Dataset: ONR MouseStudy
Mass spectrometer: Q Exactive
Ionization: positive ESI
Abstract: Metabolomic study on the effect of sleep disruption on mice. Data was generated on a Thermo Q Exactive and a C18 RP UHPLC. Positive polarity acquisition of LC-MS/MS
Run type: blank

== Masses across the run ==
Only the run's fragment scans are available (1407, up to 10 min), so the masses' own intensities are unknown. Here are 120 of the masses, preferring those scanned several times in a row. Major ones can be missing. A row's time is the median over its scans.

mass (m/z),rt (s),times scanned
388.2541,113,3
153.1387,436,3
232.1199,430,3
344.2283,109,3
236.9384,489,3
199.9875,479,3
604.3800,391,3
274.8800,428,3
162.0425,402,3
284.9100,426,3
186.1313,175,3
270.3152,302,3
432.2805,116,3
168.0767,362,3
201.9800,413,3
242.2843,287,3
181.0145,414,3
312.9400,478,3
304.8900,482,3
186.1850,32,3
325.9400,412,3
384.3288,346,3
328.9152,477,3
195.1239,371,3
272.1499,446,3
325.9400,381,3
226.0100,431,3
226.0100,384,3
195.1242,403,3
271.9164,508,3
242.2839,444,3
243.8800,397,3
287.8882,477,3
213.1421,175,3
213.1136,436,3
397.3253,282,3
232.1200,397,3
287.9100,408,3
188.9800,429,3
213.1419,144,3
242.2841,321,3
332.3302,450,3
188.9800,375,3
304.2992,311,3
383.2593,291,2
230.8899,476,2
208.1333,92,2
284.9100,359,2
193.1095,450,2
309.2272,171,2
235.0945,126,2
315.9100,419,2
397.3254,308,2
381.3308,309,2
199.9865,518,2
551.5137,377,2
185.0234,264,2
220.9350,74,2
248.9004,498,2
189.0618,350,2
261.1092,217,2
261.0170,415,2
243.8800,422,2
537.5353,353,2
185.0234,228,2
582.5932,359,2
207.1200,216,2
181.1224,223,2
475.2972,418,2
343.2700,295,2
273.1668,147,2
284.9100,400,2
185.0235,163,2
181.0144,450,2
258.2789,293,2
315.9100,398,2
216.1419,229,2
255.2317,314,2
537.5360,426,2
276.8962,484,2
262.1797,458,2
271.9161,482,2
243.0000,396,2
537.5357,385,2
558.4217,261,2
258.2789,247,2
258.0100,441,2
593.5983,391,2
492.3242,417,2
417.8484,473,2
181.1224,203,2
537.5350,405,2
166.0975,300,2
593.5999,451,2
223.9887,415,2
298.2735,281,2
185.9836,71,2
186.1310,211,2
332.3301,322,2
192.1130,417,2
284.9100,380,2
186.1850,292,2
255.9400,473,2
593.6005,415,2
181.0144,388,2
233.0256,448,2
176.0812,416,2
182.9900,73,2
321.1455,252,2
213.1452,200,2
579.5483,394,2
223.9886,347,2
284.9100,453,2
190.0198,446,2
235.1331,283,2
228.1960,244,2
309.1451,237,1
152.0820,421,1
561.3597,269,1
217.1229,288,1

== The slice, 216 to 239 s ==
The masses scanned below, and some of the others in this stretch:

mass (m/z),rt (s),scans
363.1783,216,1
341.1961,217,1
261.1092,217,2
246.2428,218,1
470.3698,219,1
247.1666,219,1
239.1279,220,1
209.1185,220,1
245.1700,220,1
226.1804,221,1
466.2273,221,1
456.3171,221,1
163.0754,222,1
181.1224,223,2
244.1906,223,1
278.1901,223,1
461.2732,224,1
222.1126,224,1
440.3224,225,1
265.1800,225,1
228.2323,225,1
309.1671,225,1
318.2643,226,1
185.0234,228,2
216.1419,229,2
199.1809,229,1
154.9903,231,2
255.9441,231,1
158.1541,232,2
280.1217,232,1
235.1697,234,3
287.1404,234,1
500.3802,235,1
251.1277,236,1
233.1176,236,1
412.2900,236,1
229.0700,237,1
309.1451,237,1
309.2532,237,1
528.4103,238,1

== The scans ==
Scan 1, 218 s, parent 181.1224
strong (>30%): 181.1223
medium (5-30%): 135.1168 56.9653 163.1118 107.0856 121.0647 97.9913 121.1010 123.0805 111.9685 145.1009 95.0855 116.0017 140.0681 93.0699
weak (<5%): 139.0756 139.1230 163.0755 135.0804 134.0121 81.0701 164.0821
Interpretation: Tentatively Dihydroactinidiolide, CC1(C)CCCC2(C)OC(=O)C=C12 (C11H16O2, [M+H]+).
Possible structures for C11H16O2 [M+H]+ (probability):
- 58% Dihydroactinidiolide, CC1(C)CCCC2(C)OC(=O)C=C12
- 3% 6,6,8-trimethyl-2-oxabicyclo[3.3.1]non-7-en-3-one, CC1=CC(C)(C)C2CC(=O)OC1C2
- 3% 5-(but-3-en-1-yl)-3-propylfuran-2(5H)-one, C=CCCC1C=C(CCC)C(=O)O1
- 36% none of these
Peak assignments:
- 81.0701 = C6H9+
- 93.0699 = C7H9+ (loss of C4H8O2)
- 95.0855 = C7H11+ (loss of C4H6O2)
- 107.0856 = C8H11+ (loss of C3H6O2)
- 121.0647 = C8H9O+ (loss of C3H8O)
- 121.1010 = C9H13+ (loss of C2H4O2)
- 123.0805 = C8H11O+ (loss of C3H6O)
- 135.0804 = C9H11O+ (loss of C2H6O)
- 135.1168 = C10H15+ (loss of CH2O2)
- 139.0756 = C8H11O2+ (loss of C3H6)
- 145.1009 = C11H13+ (loss of 2 H2O)
- 163.1118 = C11H15O+ (loss of H2O)
- 181.1223 = precursor

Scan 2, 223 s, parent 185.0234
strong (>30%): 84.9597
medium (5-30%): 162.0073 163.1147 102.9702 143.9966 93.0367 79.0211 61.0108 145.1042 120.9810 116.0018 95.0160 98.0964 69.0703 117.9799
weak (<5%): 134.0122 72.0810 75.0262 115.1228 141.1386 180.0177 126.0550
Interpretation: Probably not a sample metabolite as such: calcium adduct ion, CaC5H9N2O3+. A better scan would help confirm this.

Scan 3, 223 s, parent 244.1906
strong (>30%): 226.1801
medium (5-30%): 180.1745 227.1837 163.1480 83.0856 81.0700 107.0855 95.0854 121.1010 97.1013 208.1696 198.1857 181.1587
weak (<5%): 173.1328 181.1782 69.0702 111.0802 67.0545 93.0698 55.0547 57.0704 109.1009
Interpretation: Likely formula C13H25NO3 ([M+H]+, ion C13H26NO3+). Class: Fatty Acyls.
Possible structures for C13H25NO3 [M+H]+ (probability):
- 21% 13-amino-13-oxotridecanoic acid, NC(=O)CCCCCCCCCCCC(=O)O (in silico)
- 79% none of these
Peak assignments:
- 81.0700 = C6H9+
- 83.0856 = C6H11+
- 95.0854 = C7H11+
- 97.1013 = C7H13+
- 107.0855 = C8H11+
- 121.1010 = C9H13+
- 163.1480 = C12H19+
- 173.1328 = C13H17+
- 180.1745 = C12H22N+ (loss of CH2O2 + H2O)
- 181.1587 = C12H21O+ (loss of CH5NO2)
- 198.1857 = C12H24NO+ (loss of CH2O2)
- 208.1696 = C13H22NO+ (loss of 2 H2O)
- 226.1801 = C13H24NO2+ (loss of H2O)

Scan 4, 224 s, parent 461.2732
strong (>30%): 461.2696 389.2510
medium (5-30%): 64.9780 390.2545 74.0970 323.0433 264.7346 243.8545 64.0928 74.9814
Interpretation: Likely formula C21H42O9 ([M+Na]+, ion C21H42NaO9+). Another ion of the same compound would help confirm this.
Peak assignments:
- 389.2510 = C18H38NaO7+ (loss of C3H4O2)
- 461.2696 = precursor

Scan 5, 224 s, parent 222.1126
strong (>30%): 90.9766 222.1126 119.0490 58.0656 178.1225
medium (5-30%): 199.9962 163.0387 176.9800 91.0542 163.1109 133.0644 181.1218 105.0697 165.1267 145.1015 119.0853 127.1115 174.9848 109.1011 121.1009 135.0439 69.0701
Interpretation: Ion formula probably C12H16NO3+.
Peak assignments:
- 58.0656 = C3H8N+
- 69.0701 = C5H9+
- 91.0542 = C7H7+
- 105.0697 = C8H9+
- 109.1011 = C8H13+
- 119.0490 = C8H7O+
- 119.0853 = C9H11+
- 121.1009 = C9H13+
- 133.0644 = C9H9O+ (loss of C3H7NO2)
- 135.0439 = C8H7O2+ (loss of C4H9NO)
- 145.1015 = C11H13+ (loss of CH3NO3)
- 163.0387 = C9H7O3+ (loss of C3H9N)
- 163.1109 = C11H15O+ (loss of CHNO2)
- 178.1225 = C11H16NO+ (loss of CO2)
- 222.1126 = precursor

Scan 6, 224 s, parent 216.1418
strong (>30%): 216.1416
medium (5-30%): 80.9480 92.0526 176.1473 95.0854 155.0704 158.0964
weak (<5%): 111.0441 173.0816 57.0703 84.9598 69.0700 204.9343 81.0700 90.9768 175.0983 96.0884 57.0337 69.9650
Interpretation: Small ions: 95.0854 C7H11+, 81.0700 C6H9+, 69.0700 C5H9+, 57.0703 C4H9+, 57.0337 C3H5O+.

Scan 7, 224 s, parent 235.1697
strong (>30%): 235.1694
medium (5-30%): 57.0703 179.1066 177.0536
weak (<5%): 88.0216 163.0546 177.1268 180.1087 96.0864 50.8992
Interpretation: Likely formula C15H22O2 ([M+H]+, ion C15H23O2+). A better scan would help confirm this.
Possible structures for C15H22O2 [M+H]+ (probability):
- 22% 3,5-Ditert-butyl-4-hydroxybenzaldehyde, CC(C)(C)c1cc(C=O)cc(C(C)(C)C)c1O
- 78% none of these
Peak assignments:
- 57.0703 = C4H9+
- 177.1268 = C12H17O+ (loss of C3H6O)
- 179.1066 = C11H15O2+ (loss of C4H8)
- 235.1694 = precursor

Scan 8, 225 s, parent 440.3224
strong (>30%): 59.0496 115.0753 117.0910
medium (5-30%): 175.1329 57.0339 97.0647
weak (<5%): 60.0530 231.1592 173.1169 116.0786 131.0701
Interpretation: Likely formula C21H42O8 ([M+NH4]+, ion C21H46NO8+). Class: Organooxygen compounds.
Possible structures for C21H42O8 [M+NH4]+ (probability):
- 10% CC(O)COC(C)COC(C)COC(C)COC(C)COC(C)COCC1CO1 (in silico)
- 3% CC(=O)COC(C)COC(C)COC(C)COC(C)COC(C)COC(C)CO (in silico)
- 87% none of these
Peak assignments:
- 57.0339 = C3H5O+
- 59.0496 = C3H7O+
- 97.0647 = C6H9O+
- 115.0753 = C6H11O2+
- 117.0910 = C6H13O2+
- 175.1329 = C9H19O3+

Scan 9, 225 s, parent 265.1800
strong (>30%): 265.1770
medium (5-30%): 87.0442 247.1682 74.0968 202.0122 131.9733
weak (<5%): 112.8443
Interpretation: Small ions: 87.0442 C4H7O2+, 74.0968 C4H12N+.

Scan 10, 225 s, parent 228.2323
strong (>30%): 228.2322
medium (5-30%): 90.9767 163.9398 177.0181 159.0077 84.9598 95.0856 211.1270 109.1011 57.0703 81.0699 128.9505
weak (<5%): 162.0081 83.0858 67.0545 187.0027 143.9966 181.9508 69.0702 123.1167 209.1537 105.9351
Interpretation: Ion formula probably C14H30NO+. This spectrum alone may not be enough to confirm it.

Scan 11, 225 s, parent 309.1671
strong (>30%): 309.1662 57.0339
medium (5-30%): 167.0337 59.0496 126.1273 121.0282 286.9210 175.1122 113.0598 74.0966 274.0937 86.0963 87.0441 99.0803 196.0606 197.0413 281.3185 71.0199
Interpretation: Small ions: 126.1273 C8H16N+, 87.0441 C4H7O2+, 86.0963 C5H12N+, 74.0966 C4H12N+, 59.0496 C3H7O+, 57.0339 C3H5O+.

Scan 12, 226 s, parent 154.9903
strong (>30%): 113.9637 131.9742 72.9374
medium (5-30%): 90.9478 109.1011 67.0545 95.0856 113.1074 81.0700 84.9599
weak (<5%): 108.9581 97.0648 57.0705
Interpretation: Likely inorganic or metal-containing ion.

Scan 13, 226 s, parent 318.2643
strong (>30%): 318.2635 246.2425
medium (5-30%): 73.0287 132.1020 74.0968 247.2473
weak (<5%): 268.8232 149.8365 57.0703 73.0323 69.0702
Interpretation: Ranked ion formulas (unconfirmed): C17H36NO4+ 0.79. Assuming C17H36NO4+: peaks explained: 246.2425 C14H32NO2+, 132.1020 C6H14NO2+, 74.0968 C4H12N+, 73.0287 C3H5O2+, 69.0702 C5H9+, 57.0703 C4H9+.

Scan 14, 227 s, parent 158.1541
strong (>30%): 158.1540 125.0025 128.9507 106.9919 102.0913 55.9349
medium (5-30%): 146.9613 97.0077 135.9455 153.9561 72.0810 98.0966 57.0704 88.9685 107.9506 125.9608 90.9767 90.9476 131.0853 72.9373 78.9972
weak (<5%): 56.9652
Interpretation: Likely formula C9H19NO ([M+H]+, ion C9H20NO+). Some main peaks are unassigned, so the spectrum may be mixed.

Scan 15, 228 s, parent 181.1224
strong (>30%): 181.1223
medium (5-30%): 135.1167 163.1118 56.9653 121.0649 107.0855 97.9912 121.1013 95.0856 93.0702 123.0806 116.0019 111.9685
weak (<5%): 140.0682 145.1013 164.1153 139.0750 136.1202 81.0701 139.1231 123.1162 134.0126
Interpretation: Tentatively Dihydroactinidiolide, CC1(C)CCCC2(C)OC(=O)C=C12 or a related isomer (C11H16O2, [M+H]+).
Possible structures for C11H16O2 [M+H]+ (probability):
- 43% Dihydroactinidiolide, CC1(C)CCCC2(C)OC(=O)C=C12
- 57% none of these
Peak assignments:
- 81.0701 = C6H9+
- 93.0702 = C7H9+ (loss of C4H8O2)
- 95.0856 = C7H11+ (loss of C4H6O2)
- 107.0855 = C8H11+ (loss of C3H6O2)
- 121.0649 = C8H9O+ (loss of C3H8O)
- 121.1013 = C9H13+ (loss of C2H4O2)
- 123.0806 = C8H11O+ (loss of C3H6O)
- 123.1162 = C9H15+ (loss of C2H2O2)
- 135.1167 = C10H15+ (loss of CH2O2)
- 139.0750 = C8H11O2+ (loss of C3H6)
- 145.1013 = C11H13+ (loss of 2 H2O)
- 163.1118 = C11H15O+ (loss of H2O)
- 181.1223 = precursor

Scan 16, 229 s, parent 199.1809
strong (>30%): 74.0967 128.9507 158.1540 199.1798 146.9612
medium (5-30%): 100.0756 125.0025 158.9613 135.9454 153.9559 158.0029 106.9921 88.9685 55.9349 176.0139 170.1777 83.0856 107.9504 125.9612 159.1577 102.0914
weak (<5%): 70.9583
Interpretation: Ion formula probably C11H23N2O+. Another ion of the same compound would help confirm this.

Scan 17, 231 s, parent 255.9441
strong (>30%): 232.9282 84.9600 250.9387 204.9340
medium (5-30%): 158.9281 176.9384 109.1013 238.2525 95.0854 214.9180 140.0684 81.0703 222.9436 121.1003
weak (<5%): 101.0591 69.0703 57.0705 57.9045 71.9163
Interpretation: Likely inorganic or metal-containing ion.

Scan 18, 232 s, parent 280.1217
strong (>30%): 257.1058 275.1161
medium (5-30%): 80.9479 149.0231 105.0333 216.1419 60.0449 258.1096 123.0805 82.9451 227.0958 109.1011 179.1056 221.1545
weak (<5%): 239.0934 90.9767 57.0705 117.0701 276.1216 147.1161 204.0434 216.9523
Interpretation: Small ions: 109.1011 C8H13+, 60.0449 C2H6NO+.

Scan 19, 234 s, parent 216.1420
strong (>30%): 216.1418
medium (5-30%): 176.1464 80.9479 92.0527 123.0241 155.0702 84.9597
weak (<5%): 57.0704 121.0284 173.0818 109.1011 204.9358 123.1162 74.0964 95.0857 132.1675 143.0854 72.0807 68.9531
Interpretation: Small ions: 123.1162 C9H15+, 109.1011 C8H13+, 95.0857 C7H11+, 74.0964 C4H12N+, 72.0807 C4H10N+, 57.0704 C4H9+.

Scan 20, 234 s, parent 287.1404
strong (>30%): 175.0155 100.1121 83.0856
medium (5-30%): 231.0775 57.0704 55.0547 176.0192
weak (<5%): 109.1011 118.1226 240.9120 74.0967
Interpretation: Likely formula C14H23O4P ([M+H]+, ion C14H24O4P+).
Peak assignments:
- 55.0547 = C4H7+
- 57.0704 = C4H9+
- 83.0856 = C6H11+
- 175.0155 = C6H8O4P+
- 231.0775 = C10H16O4P+ (loss of C4H8)

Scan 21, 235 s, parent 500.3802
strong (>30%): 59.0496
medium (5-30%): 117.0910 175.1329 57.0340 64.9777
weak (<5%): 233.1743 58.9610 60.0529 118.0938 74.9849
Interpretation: [M+NH4]+ of C24H50O9, probably PPG (8), CC(O)COC(C)COC(C)COC(C)COC(C)COC(C)COC(C)COC(C)CO. Class: Organooxygen compounds.
Possible structures for C24H50O9 [M+NH4]+ (probability):
- 72% PPG (8), CC(O)COC(C)COC(C)COC(C)COC(C)COC(C)COC(C)COC(C)CO
- 6% CC(O)COC(C)COC(C)COC(C)COCC(C)OCC(C)OCC(C)OCC(C)O
- 22% none of these
Peak assignments:
- 57.0340 = C3H5O+
- 59.0496 = C3H7O+
- 117.0910 = C6H13O2+
- 175.1329 = C9H19O3+
- 233.1743 = C12H25O4+

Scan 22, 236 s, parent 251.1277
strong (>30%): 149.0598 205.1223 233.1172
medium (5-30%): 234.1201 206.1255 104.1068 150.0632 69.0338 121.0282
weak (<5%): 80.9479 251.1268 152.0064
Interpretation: Likely formula C14H18O4 ([M+H]+, ion C14H19O4+). Class: Organooxygen compounds.
Possible structures for C14H18O4 [M+H]+ (probability):
- 22% 5-(4-ethoxyphenyl)-3-methyl-5-oxopentanoic acid, CCOc1ccc(C(=O)CC(C)CC(=O)O)cc1
- 17% 6-(4-ethoxyphenyl)-6-oxohexanoic acid, CCOc1ccc(C(=O)CCCCC(=O)O)cc1
- 61% none of these
Peak assignments:
- 69.0338 = C4H5O+
- 121.0282 = C7H5O2+
- 149.0598 = C9H9O2+
- 205.1223 = C13H17O2+ (loss of CH2O2)
- 233.1172 = C14H17O3+ (loss of H2O)
- 251.1268 = precursor

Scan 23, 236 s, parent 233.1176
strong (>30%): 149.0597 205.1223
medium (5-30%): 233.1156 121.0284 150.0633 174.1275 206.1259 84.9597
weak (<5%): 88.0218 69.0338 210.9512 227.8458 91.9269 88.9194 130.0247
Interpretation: Appears at about the same time as scan 22, and the two masses fit one molecule, C14H18O4, as [M+H]+ there and [M+H-H2O]+ here. So this ion is probably C14H17O3+.
Peak assignments:
- 121.0284 = C7H5O2+
- 149.0597 = C9H9O2+ (loss of C5H8O)
- 205.1223 = C13H17O2+ (loss of CO)
- 233.1156 = precursor

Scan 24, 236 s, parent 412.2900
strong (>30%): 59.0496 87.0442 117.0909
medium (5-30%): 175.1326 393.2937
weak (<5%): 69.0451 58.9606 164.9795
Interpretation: Ion formula probably C19H42NO8+.
Possible structures for C19H38O8 [M+NH4]+ (probability):
- 10% CC(COC(C)COC(C)COC(C)COC(C)COC(C)CO)OC=O (in silico)
- 6% CC(O)COC(C)COC(C)COC(C)COC(C)COC(C)COC=O (in silico)
- 84% none of these
Peak assignments:
- 59.0496 = C3H7O+
- 87.0442 = C4H7O2+
- 117.0909 = C6H13O2+
- 175.1326 = C9H19O3+

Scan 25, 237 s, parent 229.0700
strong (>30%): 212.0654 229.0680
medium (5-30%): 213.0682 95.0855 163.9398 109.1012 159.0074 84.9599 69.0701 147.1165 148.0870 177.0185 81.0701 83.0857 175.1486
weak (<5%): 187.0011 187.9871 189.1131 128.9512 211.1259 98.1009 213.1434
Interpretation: Small ions: 95.0855 C7H11+, 83.0857 C6H11+, 81.0701 C6H9+, 69.0701 C5H9+.

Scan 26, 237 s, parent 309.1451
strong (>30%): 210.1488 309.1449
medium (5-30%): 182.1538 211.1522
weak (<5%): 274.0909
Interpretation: Ranked ion formulas (unconfirmed): C15H21N2O5+ 0.18.

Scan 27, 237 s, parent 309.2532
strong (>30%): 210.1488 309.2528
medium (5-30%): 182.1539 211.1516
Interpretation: Likely formula C18H32N2O2 ([M+H]+, ion C18H33N2O2+).
Peak assignments:
- 182.1539 = C11H20NO+
- 210.1488 = C12H20NO2+ (loss of C6H13N)
- 309.2528 = precursor

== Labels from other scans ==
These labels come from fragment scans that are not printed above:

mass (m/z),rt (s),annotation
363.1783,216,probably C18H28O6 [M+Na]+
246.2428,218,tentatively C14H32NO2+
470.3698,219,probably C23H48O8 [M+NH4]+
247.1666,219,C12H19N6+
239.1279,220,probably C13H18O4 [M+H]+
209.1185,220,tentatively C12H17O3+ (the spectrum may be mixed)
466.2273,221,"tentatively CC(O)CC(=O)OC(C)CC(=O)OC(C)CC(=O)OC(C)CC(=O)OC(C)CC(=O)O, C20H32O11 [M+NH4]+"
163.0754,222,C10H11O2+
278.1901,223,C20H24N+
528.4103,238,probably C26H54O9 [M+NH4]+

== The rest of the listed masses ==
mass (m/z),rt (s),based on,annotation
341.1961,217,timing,probably [M+H]+ of the molecule that gives 363.1783 (C18H28O6)
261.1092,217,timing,probably [M+Na]+ of the molecule that gives 239.1279 (C13H18O4)
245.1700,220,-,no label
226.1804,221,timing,probably [M+H-H2O]+ of the molecule that gives 244.1906 (C13H25NO3)
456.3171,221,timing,probably [M+NH4]+ of the molecule that gives 461.2732 (C21H42O9)
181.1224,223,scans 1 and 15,"tentatively Dihydroactinidiolide, C11H16O2 [M+H]+"
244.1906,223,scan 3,probably C13H25NO3 [M+H]+
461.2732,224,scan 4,probably C21H42O9 [M+Na]+
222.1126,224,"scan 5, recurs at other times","tentatively C12H16NO3+ (perhaps background, or a peak's tail)"
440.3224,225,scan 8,probably C21H42O8 [M+NH4]+
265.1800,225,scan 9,no label
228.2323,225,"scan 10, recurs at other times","tentatively C14H30NO+ (perhaps background, or a peak's tail)"
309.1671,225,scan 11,no label
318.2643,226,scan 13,no label
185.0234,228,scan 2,probably a calcium adduct ion
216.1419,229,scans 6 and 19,no label
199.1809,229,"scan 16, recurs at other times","tentatively C11H23N2O+ (perhaps background, or a peak's tail)"
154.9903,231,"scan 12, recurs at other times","probably an inorganic or metal-containing ion (perhaps background, or a peak's tail)"
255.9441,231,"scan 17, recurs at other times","probably an inorganic or metal-containing ion (perhaps background, or a peak's tail)"
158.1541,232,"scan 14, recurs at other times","probably C9H19NO [M+H]+ (the spectrum may be mixed) (perhaps background, or a peak's tail)"
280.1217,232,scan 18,no label
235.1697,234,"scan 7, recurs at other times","probably C15H22O2 [M+H]+ (perhaps background, or a peak's tail)"
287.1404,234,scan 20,probably C14H23O4P [M+H]+
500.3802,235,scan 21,"likely PPG (8), C24H50O9 [M+NH4]+, usually a lab contaminant"
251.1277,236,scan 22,probably C14H18O4 [M+H]+
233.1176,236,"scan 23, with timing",probably [M+H-H2O]+ of the molecule that gives 251.1277 (C14H18O4)
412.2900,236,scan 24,tentatively C19H42NO8+
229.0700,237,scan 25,no label
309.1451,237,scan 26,no label
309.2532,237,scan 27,probably C18H32N2O2 [M+H]+

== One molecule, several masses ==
- At 216 s, 2 masses probably come from one molecule, C18H28O6: 363.1783 [M+Na]+ and 341.1961 [M+H]+.
- At 220 s, 2 masses probably come from one molecule, C13H18O4: 239.1279 [M+H]+ and 261.1092 [M+Na]+.
- At 223 s, 2 masses probably come from one molecule, C13H25NO3: 244.1906 [M+H]+ and 226.1804 [M+H-H2O]+.
- At 224 s, 2 masses probably come from one molecule, C21H42O9: 461.2732 [M+Na]+ and 456.3171 [M+NH4]+.
- At 236 s, 2 masses probably come from one molecule, C14H18O4: 251.1277 [M+H]+ and 233.1176 [M+H-H2O]+.